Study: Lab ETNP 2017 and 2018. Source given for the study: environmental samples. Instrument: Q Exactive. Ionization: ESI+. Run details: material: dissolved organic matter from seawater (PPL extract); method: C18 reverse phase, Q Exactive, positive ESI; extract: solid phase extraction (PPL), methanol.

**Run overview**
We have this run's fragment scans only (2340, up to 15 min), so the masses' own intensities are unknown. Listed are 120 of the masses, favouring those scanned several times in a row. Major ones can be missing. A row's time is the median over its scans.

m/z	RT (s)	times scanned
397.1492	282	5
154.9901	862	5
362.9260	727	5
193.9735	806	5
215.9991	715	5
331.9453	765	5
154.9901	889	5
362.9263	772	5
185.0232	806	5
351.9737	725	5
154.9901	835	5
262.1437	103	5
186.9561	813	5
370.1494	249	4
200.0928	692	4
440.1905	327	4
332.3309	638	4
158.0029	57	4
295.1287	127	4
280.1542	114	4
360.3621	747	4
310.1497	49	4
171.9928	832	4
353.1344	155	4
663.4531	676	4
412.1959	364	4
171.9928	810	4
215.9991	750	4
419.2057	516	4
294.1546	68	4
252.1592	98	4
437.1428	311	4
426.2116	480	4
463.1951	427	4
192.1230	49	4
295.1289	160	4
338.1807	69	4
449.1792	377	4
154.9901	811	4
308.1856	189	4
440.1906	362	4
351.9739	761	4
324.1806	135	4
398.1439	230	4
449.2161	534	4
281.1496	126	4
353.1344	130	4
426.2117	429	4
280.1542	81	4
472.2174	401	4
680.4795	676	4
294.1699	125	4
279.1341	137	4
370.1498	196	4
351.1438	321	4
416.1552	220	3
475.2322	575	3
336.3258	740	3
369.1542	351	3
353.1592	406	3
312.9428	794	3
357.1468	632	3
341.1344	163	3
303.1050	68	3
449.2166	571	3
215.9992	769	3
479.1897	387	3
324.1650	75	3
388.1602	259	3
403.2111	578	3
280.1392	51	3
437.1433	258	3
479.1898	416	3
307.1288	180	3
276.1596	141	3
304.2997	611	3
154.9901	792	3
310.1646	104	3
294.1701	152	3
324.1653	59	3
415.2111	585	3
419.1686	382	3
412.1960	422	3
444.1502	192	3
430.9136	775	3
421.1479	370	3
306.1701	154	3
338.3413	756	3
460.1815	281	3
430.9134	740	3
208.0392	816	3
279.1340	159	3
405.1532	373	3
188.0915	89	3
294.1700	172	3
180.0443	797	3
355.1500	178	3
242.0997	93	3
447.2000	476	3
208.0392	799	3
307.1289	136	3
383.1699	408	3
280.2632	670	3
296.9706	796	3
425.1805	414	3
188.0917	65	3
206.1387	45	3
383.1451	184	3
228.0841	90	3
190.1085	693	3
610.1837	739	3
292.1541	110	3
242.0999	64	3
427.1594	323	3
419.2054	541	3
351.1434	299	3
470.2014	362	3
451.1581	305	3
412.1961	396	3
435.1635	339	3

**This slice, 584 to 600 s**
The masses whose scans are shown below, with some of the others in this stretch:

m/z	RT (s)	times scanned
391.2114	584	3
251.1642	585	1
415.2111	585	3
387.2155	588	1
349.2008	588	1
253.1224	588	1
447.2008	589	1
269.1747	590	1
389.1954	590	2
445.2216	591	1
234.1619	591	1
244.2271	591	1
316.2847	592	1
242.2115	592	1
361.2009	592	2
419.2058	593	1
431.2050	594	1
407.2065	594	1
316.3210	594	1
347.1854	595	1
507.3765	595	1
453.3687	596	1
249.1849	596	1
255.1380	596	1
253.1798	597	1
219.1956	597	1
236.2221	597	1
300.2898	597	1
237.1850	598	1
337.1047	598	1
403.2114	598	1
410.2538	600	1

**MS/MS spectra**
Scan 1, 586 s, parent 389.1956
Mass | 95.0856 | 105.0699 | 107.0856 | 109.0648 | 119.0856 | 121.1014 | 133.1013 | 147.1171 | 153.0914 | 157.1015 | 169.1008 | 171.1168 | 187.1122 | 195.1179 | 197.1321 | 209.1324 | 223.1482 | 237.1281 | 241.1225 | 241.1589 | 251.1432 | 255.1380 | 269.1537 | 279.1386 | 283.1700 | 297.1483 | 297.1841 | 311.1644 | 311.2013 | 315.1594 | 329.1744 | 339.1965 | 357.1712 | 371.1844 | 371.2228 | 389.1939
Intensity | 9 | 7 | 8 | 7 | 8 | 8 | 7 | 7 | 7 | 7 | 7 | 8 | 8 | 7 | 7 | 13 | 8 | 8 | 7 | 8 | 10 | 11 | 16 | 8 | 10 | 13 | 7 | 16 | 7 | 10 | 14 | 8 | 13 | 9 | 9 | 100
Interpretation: Composition C22H29O6+; not identified further.
Fragment ions: m/z 95.0856 C7H11+; m/z 105.0699 C8H9+; m/z 107.0856 C8H11+; m/z 109.0648 C7H9O+; m/z 119.0856 C9H11+; m/z 121.1014 C9H13+; m/z 133.1013 C10H13+; m/z 147.1171 C11H15+; m/z 153.0914 C9H13O2+; m/z 157.1015 C12H13+; m/z 169.1008 C13H13+; m/z 171.1168 C13H15+; m/z 187.1122 C13H15O+; m/z 197.1321 C15H17+ loss of C7H12O6; m/z 209.1324 C16H17+ loss of C6H12O6; m/z 223.1482 C17H19+ loss of C5H10O6; m/z 237.1281 C17H17O+ loss of C5H12O5; m/z 241.1225 C16H17O2+ loss of C6H12O4; m/z 241.1589 C17H21O+ loss of C5H8O5; m/z 251.1432 C18H19O+ loss of C4H10O5; m/z 255.1380 C17H19O2+ loss of C5H10O4; m/z 269.1537 C18H21O2+ loss of C4H8O4; m/z 279.1386 C19H19O2+; m/z 283.1700 C19H23O2+ loss of C3H6O4; m/z 297.1483 C19H21O3+ loss of C3H8O3; m/z 297.1841 C20H25O2+ loss of C2H4O4; m/z 311.1644 C20H23O3+ loss of C2H6O3; m/z 311.2013 C21H27O2+ loss of CH2O4; m/z 315.1594 C19H23O4+ loss of C3H6O2; m/z 329.1744 C20H25O4+ loss of C2H4O2; m/z 371.1844 C22H27O5+ loss of H2O; m/z 389.1939 precursor

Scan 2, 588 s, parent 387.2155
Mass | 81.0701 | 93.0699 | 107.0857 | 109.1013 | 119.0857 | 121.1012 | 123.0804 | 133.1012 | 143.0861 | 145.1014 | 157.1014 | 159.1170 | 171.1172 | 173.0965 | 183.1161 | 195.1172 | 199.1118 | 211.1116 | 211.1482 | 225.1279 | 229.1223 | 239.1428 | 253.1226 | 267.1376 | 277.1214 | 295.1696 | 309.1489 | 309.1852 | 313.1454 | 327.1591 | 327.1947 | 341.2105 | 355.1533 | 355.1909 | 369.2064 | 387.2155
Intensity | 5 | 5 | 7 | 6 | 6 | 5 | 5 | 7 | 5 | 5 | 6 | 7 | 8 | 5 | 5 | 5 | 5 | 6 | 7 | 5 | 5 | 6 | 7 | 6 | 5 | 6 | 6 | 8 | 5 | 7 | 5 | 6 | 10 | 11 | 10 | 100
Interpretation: Ion formula probably C23H31O5+.
Fragment ions: m/z 81.0701 C6H9+; m/z 93.0699 C7H9+; m/z 107.0857 C8H11+; m/z 109.1013 C8H13+; m/z 119.0857 C9H11+; m/z 121.1012 C9H13+; m/z 123.0804 C8H11O+; m/z 133.1012 C10H13+; m/z 143.0861 C11H11+; m/z 145.1014 C11H13+; m/z 157.1014 C12H13+; m/z 159.1170 C12H15+; m/z 171.1172 C13H15+; m/z 173.0965 C12H13O+; m/z 183.1161 C14H15+; m/z 195.1172 C15H15+ loss of C8H16O5; m/z 199.1118 C14H15O+ loss of C9H16O4; m/z 211.1116 C15H15O+ loss of C8H16O4; m/z 211.1482 C16H19+ loss of C7H12O5; m/z 225.1279 C16H17O+ loss of C7H14O4; m/z 229.1223 C15H17O2+ loss of C8H14O3; m/z 239.1428 C17H19O+ loss of C6H12O4; m/z 253.1226 C17H17O2+ loss of C6H14O3; m/z 267.1376 C18H19O2+ loss of C5H12O3; m/z 295.1696 C20H23O2+ loss of C3H8O3; m/z 309.1489 C20H21O3+; m/z 309.1852 C21H25O2+ loss of C2H6O3; m/z 327.1591 C20H23O4+ loss of C3H8O; m/z 327.1947 C21H27O3+ loss of C2H4O2; m/z 341.2105 C22H29O3+ loss of CH2O2; m/z 355.1909 C22H27O4+ loss of CH4O; m/z 369.2064 C23H29O4+ loss of H2O; m/z 387.2155 precursor

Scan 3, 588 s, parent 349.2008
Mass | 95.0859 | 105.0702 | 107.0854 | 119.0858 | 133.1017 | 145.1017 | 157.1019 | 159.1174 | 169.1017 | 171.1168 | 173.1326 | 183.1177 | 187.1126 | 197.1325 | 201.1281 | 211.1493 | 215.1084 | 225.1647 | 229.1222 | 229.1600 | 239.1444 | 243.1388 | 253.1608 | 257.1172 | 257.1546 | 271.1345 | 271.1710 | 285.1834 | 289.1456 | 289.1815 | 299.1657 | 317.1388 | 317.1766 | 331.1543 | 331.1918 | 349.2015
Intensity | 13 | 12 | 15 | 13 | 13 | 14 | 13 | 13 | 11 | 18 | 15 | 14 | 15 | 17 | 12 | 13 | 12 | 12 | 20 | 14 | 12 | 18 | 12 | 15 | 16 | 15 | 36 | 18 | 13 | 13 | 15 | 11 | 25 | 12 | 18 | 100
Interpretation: Composition C20H29O5+; not identified further.

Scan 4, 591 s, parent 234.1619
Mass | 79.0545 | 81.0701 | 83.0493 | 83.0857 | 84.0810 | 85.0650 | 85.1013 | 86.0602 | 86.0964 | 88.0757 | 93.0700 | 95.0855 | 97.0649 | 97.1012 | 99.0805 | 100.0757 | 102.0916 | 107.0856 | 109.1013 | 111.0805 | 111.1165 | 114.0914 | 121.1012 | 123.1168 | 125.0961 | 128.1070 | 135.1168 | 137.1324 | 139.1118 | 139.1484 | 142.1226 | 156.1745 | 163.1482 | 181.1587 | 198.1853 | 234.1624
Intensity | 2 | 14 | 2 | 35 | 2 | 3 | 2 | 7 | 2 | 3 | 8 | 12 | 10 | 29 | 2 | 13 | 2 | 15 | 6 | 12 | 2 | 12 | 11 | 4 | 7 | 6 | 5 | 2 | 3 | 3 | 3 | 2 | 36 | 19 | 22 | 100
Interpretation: Ion formula probably C12H25ClNO+.
Fragment ions: m/z 79.0545 C6H7+; m/z 81.0701 C6H9+; m/z 83.0493 C5H7O+; m/z 83.0857 C6H11+ loss of C6H14ClNO; m/z 84.0810 C5H10N+ loss of C7H15ClO; m/z 85.0650 C5H9O+ loss of C7H16ClN; m/z 85.1013 C6H13+ loss of C6H12ClNO; m/z 86.0602 C4H8NO+ loss of C8H17Cl; m/z 86.0964 C5H12N+ loss of C7H13ClO; m/z 88.0757 C4H10NO+ loss of C8H15Cl; m/z 93.0700 C7H9+; m/z 95.0855 C7H11+; m/z 97.0649 C6H9O+; m/z 97.1012 C7H13+ loss of C5H12ClNO; m/z 99.0805 C6H11O+ loss of C6H14ClN; m/z 100.0757 C5H10NO+ loss of C7H15Cl; m/z 102.0916 C5H12NO+ loss of C7H13Cl; m/z 107.0856 C8H11+; m/z 109.1013 C8H13+; m/z 111.0805 C7H11O+; m/z 111.1165 C8H15+ loss of C4H10ClNO; m/z 114.0914 C6H12NO+ loss of C6H13Cl; m/z 121.1012 C9H13+; m/z 123.1168 C9H15+; m/z 125.0961 C8H13O+; m/z 128.1070 C7H14NO+ loss of C5H11Cl; m/z 137.1324 C10H17+; m/z 139.1484 C10H19+ loss of C2H6ClNO; m/z 142.1226 C8H16NO+ loss of C4H9Cl; m/z 156.1745 C10H22N+ loss of C2H3ClO; m/z 198.1853 C12H24NO+ loss of HCl; m/z 234.1624 precursor

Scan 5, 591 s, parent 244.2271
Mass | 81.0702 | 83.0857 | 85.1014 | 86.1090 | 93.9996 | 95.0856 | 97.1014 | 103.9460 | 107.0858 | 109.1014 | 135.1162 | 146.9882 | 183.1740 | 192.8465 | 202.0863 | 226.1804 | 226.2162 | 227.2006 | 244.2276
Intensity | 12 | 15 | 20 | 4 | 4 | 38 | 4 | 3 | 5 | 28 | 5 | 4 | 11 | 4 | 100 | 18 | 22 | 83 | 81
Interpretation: Composition C14H30NO2+; not identified further.
Fragment ions: m/z 81.0702 C6H9+; m/z 83.0857 C6H11+ loss of C8H19NO2; m/z 85.1014 C6H13+ loss of C8H17NO2; m/z 95.0856 C7H11+; m/z 97.1014 C7H13+ loss of C7H17NO2; m/z 107.0858 C8H11+; m/z 109.1014 C8H13+; m/z 183.1740 C12H23O+ loss of C2H7NO; m/z 226.2162 C14H28NO+ loss of H2O; m/z 227.2006 C14H27O2+ loss of NH3; m/z 244.2276 precursor

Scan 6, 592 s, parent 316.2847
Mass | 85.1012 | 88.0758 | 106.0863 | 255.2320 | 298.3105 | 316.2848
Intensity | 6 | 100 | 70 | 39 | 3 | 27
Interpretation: [M+H]+ of C18H37NO3; probably N,N-bis(2-hydroxyethyl)tetradecanamide, CCCCCCCCCCCCCC(=O)N(CCO)CCO or a near isomer. Likely class: Fatty Acyls.
Fragment ions: m/z 85.1012 C6H13+; m/z 88.0758 C4H10NO+; m/z 106.0863 C4H12NO2+; m/z 255.2320 C16H31O2+ loss of C2H7NO; m/z 316.2848 precursor

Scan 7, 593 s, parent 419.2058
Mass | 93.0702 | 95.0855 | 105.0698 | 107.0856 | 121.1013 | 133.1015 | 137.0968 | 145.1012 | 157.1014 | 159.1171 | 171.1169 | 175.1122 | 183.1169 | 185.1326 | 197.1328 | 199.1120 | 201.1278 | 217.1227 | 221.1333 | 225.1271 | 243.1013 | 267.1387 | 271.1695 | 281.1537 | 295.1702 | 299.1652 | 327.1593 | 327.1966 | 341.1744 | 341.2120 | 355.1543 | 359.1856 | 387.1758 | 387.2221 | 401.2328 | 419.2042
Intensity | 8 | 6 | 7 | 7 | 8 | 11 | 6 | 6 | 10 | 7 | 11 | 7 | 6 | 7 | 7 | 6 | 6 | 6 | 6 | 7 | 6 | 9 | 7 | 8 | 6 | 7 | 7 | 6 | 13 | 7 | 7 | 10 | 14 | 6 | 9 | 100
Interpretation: Ion formula probably C23H31O7+.
Fragment ions: m/z 93.0702 C7H9+; m/z 95.0855 C7H11+; m/z 105.0698 C8H9+; m/z 107.0856 C8H11+; m/z 121.1013 C9H13+; m/z 133.1015 C10H13+; m/z 137.0968 C9H13O+; m/z 145.1012 C11H13+; m/z 157.1014 C12H13+; m/z 159.1171 C12H15+; m/z 171.1169 C13H15+; m/z 175.1122 C12H15O+; m/z 183.1169 C14H15+; m/z 185.1326 C14H17+; m/z 197.1328 C15H17+; m/z 199.1120 C14H15O+; m/z 201.1278 C14H17O+; m/z 217.1227 C14H17O2+; m/z 221.1333 C17H17+ loss of C6H14O7; m/z 225.1271 C16H17O+ loss of C7H14O6; m/z 243.1013 C15H15O3+ loss of C8H16O4; m/z 267.1387 C18H19O2+ loss of C5H12O5; m/z 271.1695 C18H23O2+ loss of C5H8O5; m/z 281.1537 C19H21O2+ loss of C4H10O5; m/z 295.1702 C20H23O2+ loss of C3H8O5; m/z 299.1652 C19H23O3+ loss of C4H8O4; m/z 327.1593 C20H23O4+ loss of C3H8O3; m/z 341.1744 C21H25O4+ loss of C2H6O3; m/z 341.2120 C22H29O3+ loss of CH2O4; m/z 355.1543 C21H23O5+; m/z 359.1856 C21H27O5+ loss of C2H4O2; m/z 419.2042 precursor

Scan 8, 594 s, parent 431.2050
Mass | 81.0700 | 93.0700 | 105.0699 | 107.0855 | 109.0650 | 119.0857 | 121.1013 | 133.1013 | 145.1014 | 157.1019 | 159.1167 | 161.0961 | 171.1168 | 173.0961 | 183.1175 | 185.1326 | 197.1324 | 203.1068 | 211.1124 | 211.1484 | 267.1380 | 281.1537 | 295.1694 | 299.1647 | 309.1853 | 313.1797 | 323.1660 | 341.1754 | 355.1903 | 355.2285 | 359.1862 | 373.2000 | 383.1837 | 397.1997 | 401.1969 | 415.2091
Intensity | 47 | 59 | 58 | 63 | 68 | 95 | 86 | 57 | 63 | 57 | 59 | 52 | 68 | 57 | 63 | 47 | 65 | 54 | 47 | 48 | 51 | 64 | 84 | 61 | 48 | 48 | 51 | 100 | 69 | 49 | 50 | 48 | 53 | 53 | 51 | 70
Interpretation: Ion formula probably C24H31O7+. A better scan would help confirm this.
Fragment ions: m/z 81.0700 C6H9+; m/z 93.0700 C7H9+; m/z 105.0699 C8H9+; m/z 107.0855 C8H11+; m/z 109.0650 C7H9O+; m/z 119.0857 C9H11+; m/z 121.1013 C9H13+; m/z 133.1013 C10H13+; m/z 145.1014 C11H13+; m/z 157.1019 C12H13+; m/z 159.1167 C12H15+; m/z 161.0961 C11H13O+; m/z 171.1168 C13H15+; m/z 173.0961 C12H13O+; m/z 183.1175 C14H15+; m/z 185.1326 C14H17+; m/z 197.1324 C15H17+; m/z 203.1068 C13H15O2+; m/z 211.1124 C15H15O+; m/z 211.1484 C16H19+; m/z 267.1380 C18H19O2+ loss of C6H12O5; m/z 281.1537 C19H21O2+ loss of C5H10O5; m/z 295.1694 C20H23O2+ loss of C4H8O5; m/z 299.1647 C19H23O3+ loss of C5H8O4; m/z 309.1853 C21H25O2+ loss of C3H6O5; m/z 313.1797 C20H25O3+ loss of C4H6O4; m/z 341.1754 C21H25O4+ loss of C3H6O3; m/z 355.1903 C22H27O4+ loss of C2H4O3; m/z 359.1862 C21H27O5+ loss of C3H4O2; m/z 373.2000 C22H29O5+ loss of C2H2O2; m/z 401.1969 C23H29O6+ loss of CH2O

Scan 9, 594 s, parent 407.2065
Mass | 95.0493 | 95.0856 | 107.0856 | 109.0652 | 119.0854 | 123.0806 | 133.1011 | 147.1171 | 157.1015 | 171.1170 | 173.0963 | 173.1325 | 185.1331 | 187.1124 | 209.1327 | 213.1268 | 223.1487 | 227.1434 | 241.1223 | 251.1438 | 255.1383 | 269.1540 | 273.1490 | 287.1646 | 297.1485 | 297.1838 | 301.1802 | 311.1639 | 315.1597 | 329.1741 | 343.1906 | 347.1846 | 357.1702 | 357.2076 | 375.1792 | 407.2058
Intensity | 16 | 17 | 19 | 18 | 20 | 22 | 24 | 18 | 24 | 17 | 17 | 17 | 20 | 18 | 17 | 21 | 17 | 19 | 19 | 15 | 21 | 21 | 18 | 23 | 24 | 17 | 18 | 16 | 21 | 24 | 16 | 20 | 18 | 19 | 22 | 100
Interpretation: Ion C22H31O7+, likely [M+H]+ of C22H30O7; structure open.
Fragment ions: m/z 95.0493 C6H7O+; m/z 95.0856 C7H11+; m/z 107.0856 C8H11+; m/z 109.0652 C7H9O+; m/z 119.0854 C9H11+; m/z 123.0806 C8H11O+; m/z 133.1011 C10H13+; m/z 147.1171 C11H15+; m/z 157.1015 C12H13+; m/z 171.1170 C13H15+; m/z 173.0963 C12H13O+; m/z 173.1325 C13H17+; m/z 185.1331 C14H17+; m/z 187.1124 C13H15O+; m/z 209.1327 C16H17+ loss of C6H14O7; m/z 213.1268 C15H17O+ loss of C7H14O6; m/z 223.1487 C17H19+ loss of C5H12O7; m/z 227.1434 C16H19O+ loss of C6H12O6; m/z 241.1223 C16H17O2+ loss of C6H14O5; m/z 255.1383 C17H19O2+ loss of C5H12O5; m/z 269.1540 C18H21O2+ loss of C4H10O5; m/z 273.1490 C17H21O3+ loss of C5H10O4; m/z 287.1646 C18H23O3+ loss of C4H8O4; m/z 297.1485 C19H21O3+; m/z 301.1802 C19H25O3+ loss of C3H6O4; m/z 311.1639 C20H23O3+; m/z 315.1597 C19H23O4+ loss of C3H8O3; m/z 329.1741 C20H25O4+ loss of C2H6O3; m/z 343.1906 C21H27O4+ loss of CH2O2 + H2O; m/z 347.1846 C20H27O5+ loss of C2H4O2; m/z 357.1702 C21H25O5+; m/z 375.1792 C21H27O6+ loss of CH4O; m/z 407.2058 precursor

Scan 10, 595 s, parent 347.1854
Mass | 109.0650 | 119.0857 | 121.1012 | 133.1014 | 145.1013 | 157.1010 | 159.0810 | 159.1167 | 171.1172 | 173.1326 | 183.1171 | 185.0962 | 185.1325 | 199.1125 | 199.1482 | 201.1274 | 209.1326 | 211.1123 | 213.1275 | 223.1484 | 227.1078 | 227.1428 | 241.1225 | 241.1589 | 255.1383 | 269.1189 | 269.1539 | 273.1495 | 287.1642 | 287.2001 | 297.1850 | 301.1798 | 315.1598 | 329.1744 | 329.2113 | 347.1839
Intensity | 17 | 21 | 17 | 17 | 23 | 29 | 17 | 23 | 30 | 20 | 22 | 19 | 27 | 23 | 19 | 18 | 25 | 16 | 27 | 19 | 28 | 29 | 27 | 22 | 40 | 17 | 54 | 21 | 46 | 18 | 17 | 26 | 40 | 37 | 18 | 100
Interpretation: Composition C20H27O5+; not identified further.
Fragment ions: m/z 109.0650 C7H9O+; m/z 119.0857 C9H11+; m/z 121.1012 C9H13+; m/z 133.1014 C10H13+; m/z 145.1013 C11H13+; m/z 157.1010 C12H13+ loss of C8H14O5; m/z 159.0810 C11H11O+ loss of C9H16O4; m/z 159.1167 C12H15+ loss of C8H12O5; m/z 171.1172 C13H15+ loss of C7H12O5; m/z 173.1326 C13H17+ loss of C7H10O5; m/z 183.1171 C14H15+ loss of C6H12O5; m/z 185.0962 C13H13O+ loss of C7H14O4; m/z 185.1325 C14H17+ loss of C6H10O5; m/z 199.1125 C14H15O+ loss of C6H12O4; m/z 199.1482 C15H19+ loss of C5H8O5; m/z 201.1274 C14H17O+ loss of C6H10O4; m/z 209.1326 C16H17+ loss of C4H10O5; m/z 211.1123 C15H15O+ loss of C5H12O4; m/z 213.1275 C15H17O+ loss of C5H10O4; m/z 223.1484 C17H19+ loss of C3H8O5; m/z 227.1428 C16H19O+ loss of C4H8O4; m/z 241.1225 C16H17O2+ loss of C4H10O3; m/z 241.1589 C17H21O+ loss of C3H6O4; m/z 255.1383 C17H19O2+ loss of C3H8O3; m/z 269.1539 C18H21O2+ loss of C2H6O3; m/z 273.1495 C17H21O3+ loss of C3H6O2; m/z 287.1642 C18H23O3+ loss of C2H4O2; m/z 301.1798 C19H25O3+ loss of CH2O2; m/z 315.1598 C19H23O4+ loss of CH4O; m/z 329.1744 C20H25O4+ loss of H2O; m/z 347.1839 precursor

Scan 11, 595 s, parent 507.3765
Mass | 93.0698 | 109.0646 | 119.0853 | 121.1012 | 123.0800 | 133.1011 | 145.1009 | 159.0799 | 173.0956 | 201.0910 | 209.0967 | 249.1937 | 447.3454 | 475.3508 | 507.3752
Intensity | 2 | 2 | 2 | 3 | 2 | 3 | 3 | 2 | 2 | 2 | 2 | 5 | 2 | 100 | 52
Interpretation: Ion C27H52N2NaO5+, likely [M+Na]+ of C27H52N2O5; structure open.
Fragment ions: m/z 249.1937 C13H26N2NaO+; m/z 475.3508 C26H48N2NaO4+ loss of CH4O; m/z 507.3752 precursor

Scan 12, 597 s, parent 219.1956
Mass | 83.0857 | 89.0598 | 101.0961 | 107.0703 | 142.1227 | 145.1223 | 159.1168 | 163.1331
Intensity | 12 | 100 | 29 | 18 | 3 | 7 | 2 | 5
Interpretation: [M+H]+ of C12H26O3, probably 1-[2-(2-butoxyethoxy)ethoxy]butane, CCCCOCCOCCOCCCC. Likely class: Organooxygen compounds.
Ranked candidates for C12H26O3 [M+H]+: 1-[2-(2-butoxyethoxy)ethoxy]butane, CCCCOCCOCCOCCCC: 72%; not listed: 28%
Fragment ions: m/z 83.0857 C6H11+; m/z 101.0961 C6H13O+ loss of C6H14O2; m/z 107.0703 C4H11O3+ loss of C8H16; m/z 145.1223 C8H17O2+ loss of C4H10O; m/z 163.1331 C8H19O3+ loss of C4H8

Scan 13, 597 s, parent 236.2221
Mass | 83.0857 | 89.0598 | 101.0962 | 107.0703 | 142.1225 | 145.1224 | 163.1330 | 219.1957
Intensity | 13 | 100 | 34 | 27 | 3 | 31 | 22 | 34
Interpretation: Appears at about the same time as scan 12, and together they fit one molecule, C12H26O3, as [M+H]+ there and [M+NH4]+ here. [M+NH4]+ of C12H26O3, probably 1-[2-(2-butoxyethoxy)ethoxy]butane, CCCCOCCOCCOCCCC. Likely class: Organooxygen compounds.
Ranked candidates for C12H26O3 [M+NH4]+: 1-[2-(2-butoxyethoxy)ethoxy]butane, CCCCOCCOCCOCCCC: 80%; not listed: 20%
Fragment ions: m/z 83.0857 C6H11+; m/z 101.0962 C6H13O+; m/z 107.0703 C4H11O3+ loss of C8H19N; m/z 163.1330 C8H19O3+ loss of C4H11N; m/z 219.1957 C12H27O3+ loss of NH3

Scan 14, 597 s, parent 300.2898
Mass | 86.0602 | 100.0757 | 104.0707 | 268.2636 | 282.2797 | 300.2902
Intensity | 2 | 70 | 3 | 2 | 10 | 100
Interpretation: Likely the lipid SPB 18:1;O2 (C18H37NO2, [M+H]+).
Fragment ions: m/z 100.0757 C5H10NO+; m/z 104.0707 C4H10NO2+ loss of C14H28; m/z 282.2797 C18H36NO+ loss of H2O; m/z 300.2902 precursor

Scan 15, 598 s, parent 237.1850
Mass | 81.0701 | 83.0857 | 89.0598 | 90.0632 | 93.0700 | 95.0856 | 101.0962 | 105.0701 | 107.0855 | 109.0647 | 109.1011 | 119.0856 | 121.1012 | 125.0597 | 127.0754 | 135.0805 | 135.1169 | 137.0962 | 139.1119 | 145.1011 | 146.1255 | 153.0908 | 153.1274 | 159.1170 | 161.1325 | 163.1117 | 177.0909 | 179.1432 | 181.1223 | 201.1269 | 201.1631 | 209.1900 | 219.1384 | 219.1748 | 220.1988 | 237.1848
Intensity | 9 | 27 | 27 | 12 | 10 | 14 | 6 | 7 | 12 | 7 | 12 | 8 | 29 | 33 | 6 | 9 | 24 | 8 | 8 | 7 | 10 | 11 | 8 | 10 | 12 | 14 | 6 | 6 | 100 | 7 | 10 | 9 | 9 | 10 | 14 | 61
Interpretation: Composition C15H25O2+; not identified further.
Fragment ions: m/z 81.0701 C6H9+ loss of C9H16O2; m/z 83.0857 C6H11+ loss of C9H14O2; m/z 93.0700 C7H9+ loss of C8H16O2; m/z 95.0856 C7H11+ loss of C8H14O2; m/z 101.0962 C6H13O+ loss of C9H12O; m/z 105.0701 C8H9+ loss of C7H16O2; m/z 107.0855 C8H11+ loss of C7H14O2; m/z 109.0647 C7H9O+ loss of C8H16O; m/z 109.1011 C8H13+ loss of C7H12O2; m/z 119.0856 C9H11+ loss of C6H14O2; m/z 121.1012 C9H13+ loss of C6H12O2; m/z 125.0597 C7H9O2+ loss of C8H16; m/z 127.0754 C7H11O2+ loss of C8H14; m/z 135.0805 C9H11O+ loss of C6H14O; m/z 135.1169 C10H15+ loss of C5H10O2; m/z 137.0962 C9H13O+ loss of C6H12O; m/z 139.1119 C9H15O+ loss of C6H10O; m/z 153.0908 C9H13O2+ loss of C6H12; m/z 153.1274 C10H17O+ loss of C5H8O; m/z 159.1170 C12H15+; m/z 161.1325 C12H17+ loss of C3H8O2; m/z 163.1117 C11H15O+ loss of C4H10O; m/z 179.1432 C12H19O+ loss of C3H6O; m/z 181.1223 C11H17O2+ loss of C4H8; m/z 201.1631 C15H21+ loss of 2 H2O; m/z 209.1900 C14H25O+ loss of CO; m/z 219.1748 C15H23O+ loss of H2O; m/z 237.1848 precursor

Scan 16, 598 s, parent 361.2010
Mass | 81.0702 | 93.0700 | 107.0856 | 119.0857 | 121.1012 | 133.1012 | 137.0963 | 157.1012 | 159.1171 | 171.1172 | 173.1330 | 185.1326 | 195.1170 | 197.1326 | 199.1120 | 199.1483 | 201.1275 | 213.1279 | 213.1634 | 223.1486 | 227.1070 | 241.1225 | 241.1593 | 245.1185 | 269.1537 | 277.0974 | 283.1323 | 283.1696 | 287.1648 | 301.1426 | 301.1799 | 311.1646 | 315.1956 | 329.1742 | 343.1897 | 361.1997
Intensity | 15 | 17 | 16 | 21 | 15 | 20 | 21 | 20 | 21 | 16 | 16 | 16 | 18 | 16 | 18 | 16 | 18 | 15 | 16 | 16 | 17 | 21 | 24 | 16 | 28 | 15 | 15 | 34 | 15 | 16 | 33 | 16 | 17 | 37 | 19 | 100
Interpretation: Composition C21H29O5+; not identified further.
Fragment ions: m/z 81.0702 C6H9+; m/z 93.0700 C7H9+; m/z 107.0856 C8H11+; m/z 119.0857 C9H11+; m/z 121.1012 C9H13+; m/z 133.1012 C10H13+; m/z 137.0963 C9H13O+; m/z 157.1012 C12H13+; m/z 159.1171 C12H15+; m/z 171.1172 C13H15+ loss of C8H14O5; m/z 173.1330 C13H17+ loss of C8H12O5; m/z 185.1326 C14H17+ loss of C7H12O5; m/z 195.1170 C15H15+ loss of C6H14O5; m/z 197.1326 C15H17+ loss of C6H12O5; m/z 199.1120 C14H15O+ loss of C7H14O4; m/z 199.1483 C15H19+ loss of C6H10O5; m/z 201.1275 C14H17O+ loss of C7H12O4; m/z 213.1279 C15H17O+ loss of C6H12O4; m/z 213.1634 C16H21+ loss of C5H8O5; m/z 223.1486 C17H19+ loss of C4H10O5; m/z 227.1070 C15H15O2+ loss of C6H14O3; m/z 241.1225 C16H17O2+ loss of C5H12O3; m/z 241.1593 C17H21O+ loss of C4H8O4; m/z 269.1537 C18H21O2+ loss of C3H8O3; m/z 283.1323 C18H19O3+; m/z 283.1696 C19H23O2+ loss of C2H6O3; m/z 287.1648 C18H23O3+ loss of C3H6O2; m/z 301.1426 C18H21O4+ loss of C3H8O; m/z 301.1799 C19H25O3+ loss of C2H4O2; m/z 311.1646 C20H23O3+; m/z 315.1956 C20H27O3+ loss of CH2O2; m/z 329.1742 C20H25O4+ loss of CH4O; m/z 343.1897 C21H27O4+ loss of H2O; m/z 361.1997 precursor

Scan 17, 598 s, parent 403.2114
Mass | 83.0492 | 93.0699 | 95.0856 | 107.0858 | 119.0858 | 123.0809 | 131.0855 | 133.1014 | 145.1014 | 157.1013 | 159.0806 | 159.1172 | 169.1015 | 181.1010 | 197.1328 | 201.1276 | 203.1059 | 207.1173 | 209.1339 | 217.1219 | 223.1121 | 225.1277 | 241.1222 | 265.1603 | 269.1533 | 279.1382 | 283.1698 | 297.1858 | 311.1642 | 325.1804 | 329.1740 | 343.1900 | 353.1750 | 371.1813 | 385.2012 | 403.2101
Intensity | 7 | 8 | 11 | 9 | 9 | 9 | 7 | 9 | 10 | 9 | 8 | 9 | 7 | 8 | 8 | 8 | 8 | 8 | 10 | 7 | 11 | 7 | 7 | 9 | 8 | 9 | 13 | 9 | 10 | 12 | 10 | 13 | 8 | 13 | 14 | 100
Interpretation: Composition C23H31O6+; not identified further.
Ranked candidates: Cortisone acetate, CC(=O)OCC(=O)C1(O)CCC2C3CCC4=CC(=O)CCC4(C)C3C(=O)CC21C as [M+H]+: 40%; COC1=CC(C)C2CC3OC(O)CC4C(C)C(=O)C(OC(C)=O)C(C2(C)C1=O)C34C as [M+H-H2O]+ (in silico): 3%; not listed: 57%
Fragment ions: m/z 83.0492 C5H7O+; m/z 93.0699 C7H9+; m/z 95.0856 C7H11+; m/z 107.0858 C8H11+; m/z 119.0858 C9H11+; m/z 123.0809 C8H11O+; m/z 131.0855 C10H11+; m/z 133.1014 C10H13+; m/z 145.1014 C11H13+; m/z 157.1013 C12H13+; m/z 159.0806 C11H11O+; m/z 159.1172 C12H15+; m/z 169.1015 C13H13+; m/z 181.1010 C14H13+; m/z 197.1328 C15H17+; m/z 201.1276 C14H17O+; m/z 203.1059 C13H15O2+; m/z 207.1173 C16H15+ loss of C7H16O6; m/z 217.1219 C14H17O2+ loss of C9H14O4; m/z 223.1121 C16H15O+ loss of C7H16O5; m/z 225.1277 C16H17O+ loss of C7H14O5; m/z 241.1222 C16H17O2+ loss of C7H14O4; m/z 269.1533 C18H21O2+ loss of C5H10O4; m/z 283.1698 C19H23O2+ loss of C4H8O4; m/z 297.1858 C20H25O2+ loss of C3H6O4; m/z 311.1642 C20H23O3+ loss of C3H8O3; m/z 325.1804 C21H25O3+ loss of C2H6O3; m/z 329.1740 C20H25O4+ loss of C3H6O2; m/z 343.1900 C21H27O4+ loss of C2H4O2; m/z 353.1750 C22H25O4+; m/z 385.2012 C23H29O5+ loss of H2O; m/z 403.2101 precursor

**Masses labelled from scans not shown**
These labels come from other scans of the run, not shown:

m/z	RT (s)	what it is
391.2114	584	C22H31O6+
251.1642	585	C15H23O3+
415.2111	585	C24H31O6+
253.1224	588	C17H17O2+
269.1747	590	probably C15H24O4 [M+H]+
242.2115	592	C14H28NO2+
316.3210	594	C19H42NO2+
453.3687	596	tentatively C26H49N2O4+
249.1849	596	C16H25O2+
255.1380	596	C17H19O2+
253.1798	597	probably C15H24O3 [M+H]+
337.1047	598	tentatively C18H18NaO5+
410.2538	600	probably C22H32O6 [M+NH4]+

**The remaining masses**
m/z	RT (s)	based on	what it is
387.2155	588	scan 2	tentatively C23H31O5+
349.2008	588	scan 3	probably C20H29O5+
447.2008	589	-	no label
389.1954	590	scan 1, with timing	probably [M+H-H2O]+ of the molecule that gives 407.2065 (C22H30O7)
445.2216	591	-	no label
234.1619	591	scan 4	tentatively C12H25ClNO+
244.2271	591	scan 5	C14H30NO2+
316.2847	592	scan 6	likely N,N-bis(2-hydroxyethyl)tetradecanamide or an isomer, C18H37NO3 [M+H]+, usually a lab contaminant
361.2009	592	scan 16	C21H29O5+
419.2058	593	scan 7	tentatively C23H31O7+
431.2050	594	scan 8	tentatively C24H31O7+
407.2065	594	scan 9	probably C22H30O7 [M+H]+
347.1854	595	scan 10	C20H27O5+
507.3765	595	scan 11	probably C27H52N2O5 [M+Na]+
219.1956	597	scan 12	likely 1-[2-(2-butoxyethoxy)ethoxy]butane, C12H26O3 [M+H]+, usually a lab contaminant
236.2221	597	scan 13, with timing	probably [M+NH4]+ of the molecule that gives 219.1956 (likely 1-[2-(2-butoxyethoxy)ethoxy]butane), usually a lab contaminant
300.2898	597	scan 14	likely SPB 18:1;O2, C18H37NO2 [M+H]+
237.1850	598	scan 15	C15H25O2+
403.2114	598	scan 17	C23H31O6+

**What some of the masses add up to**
- At 594 s, 2 masses probably come from one molecule, C22H30O7: 407.2065 [M+H]+ and 389.1954 [M+H-H2O]+.
- At 597 s, 2 masses probably come from one molecule, likely 1-[2-(2-butoxyethoxy)ethoxy]butane (C12H26O3), usually a lab contaminant: 219.1956 [M+H]+ and 236.2221 [M+NH4]+.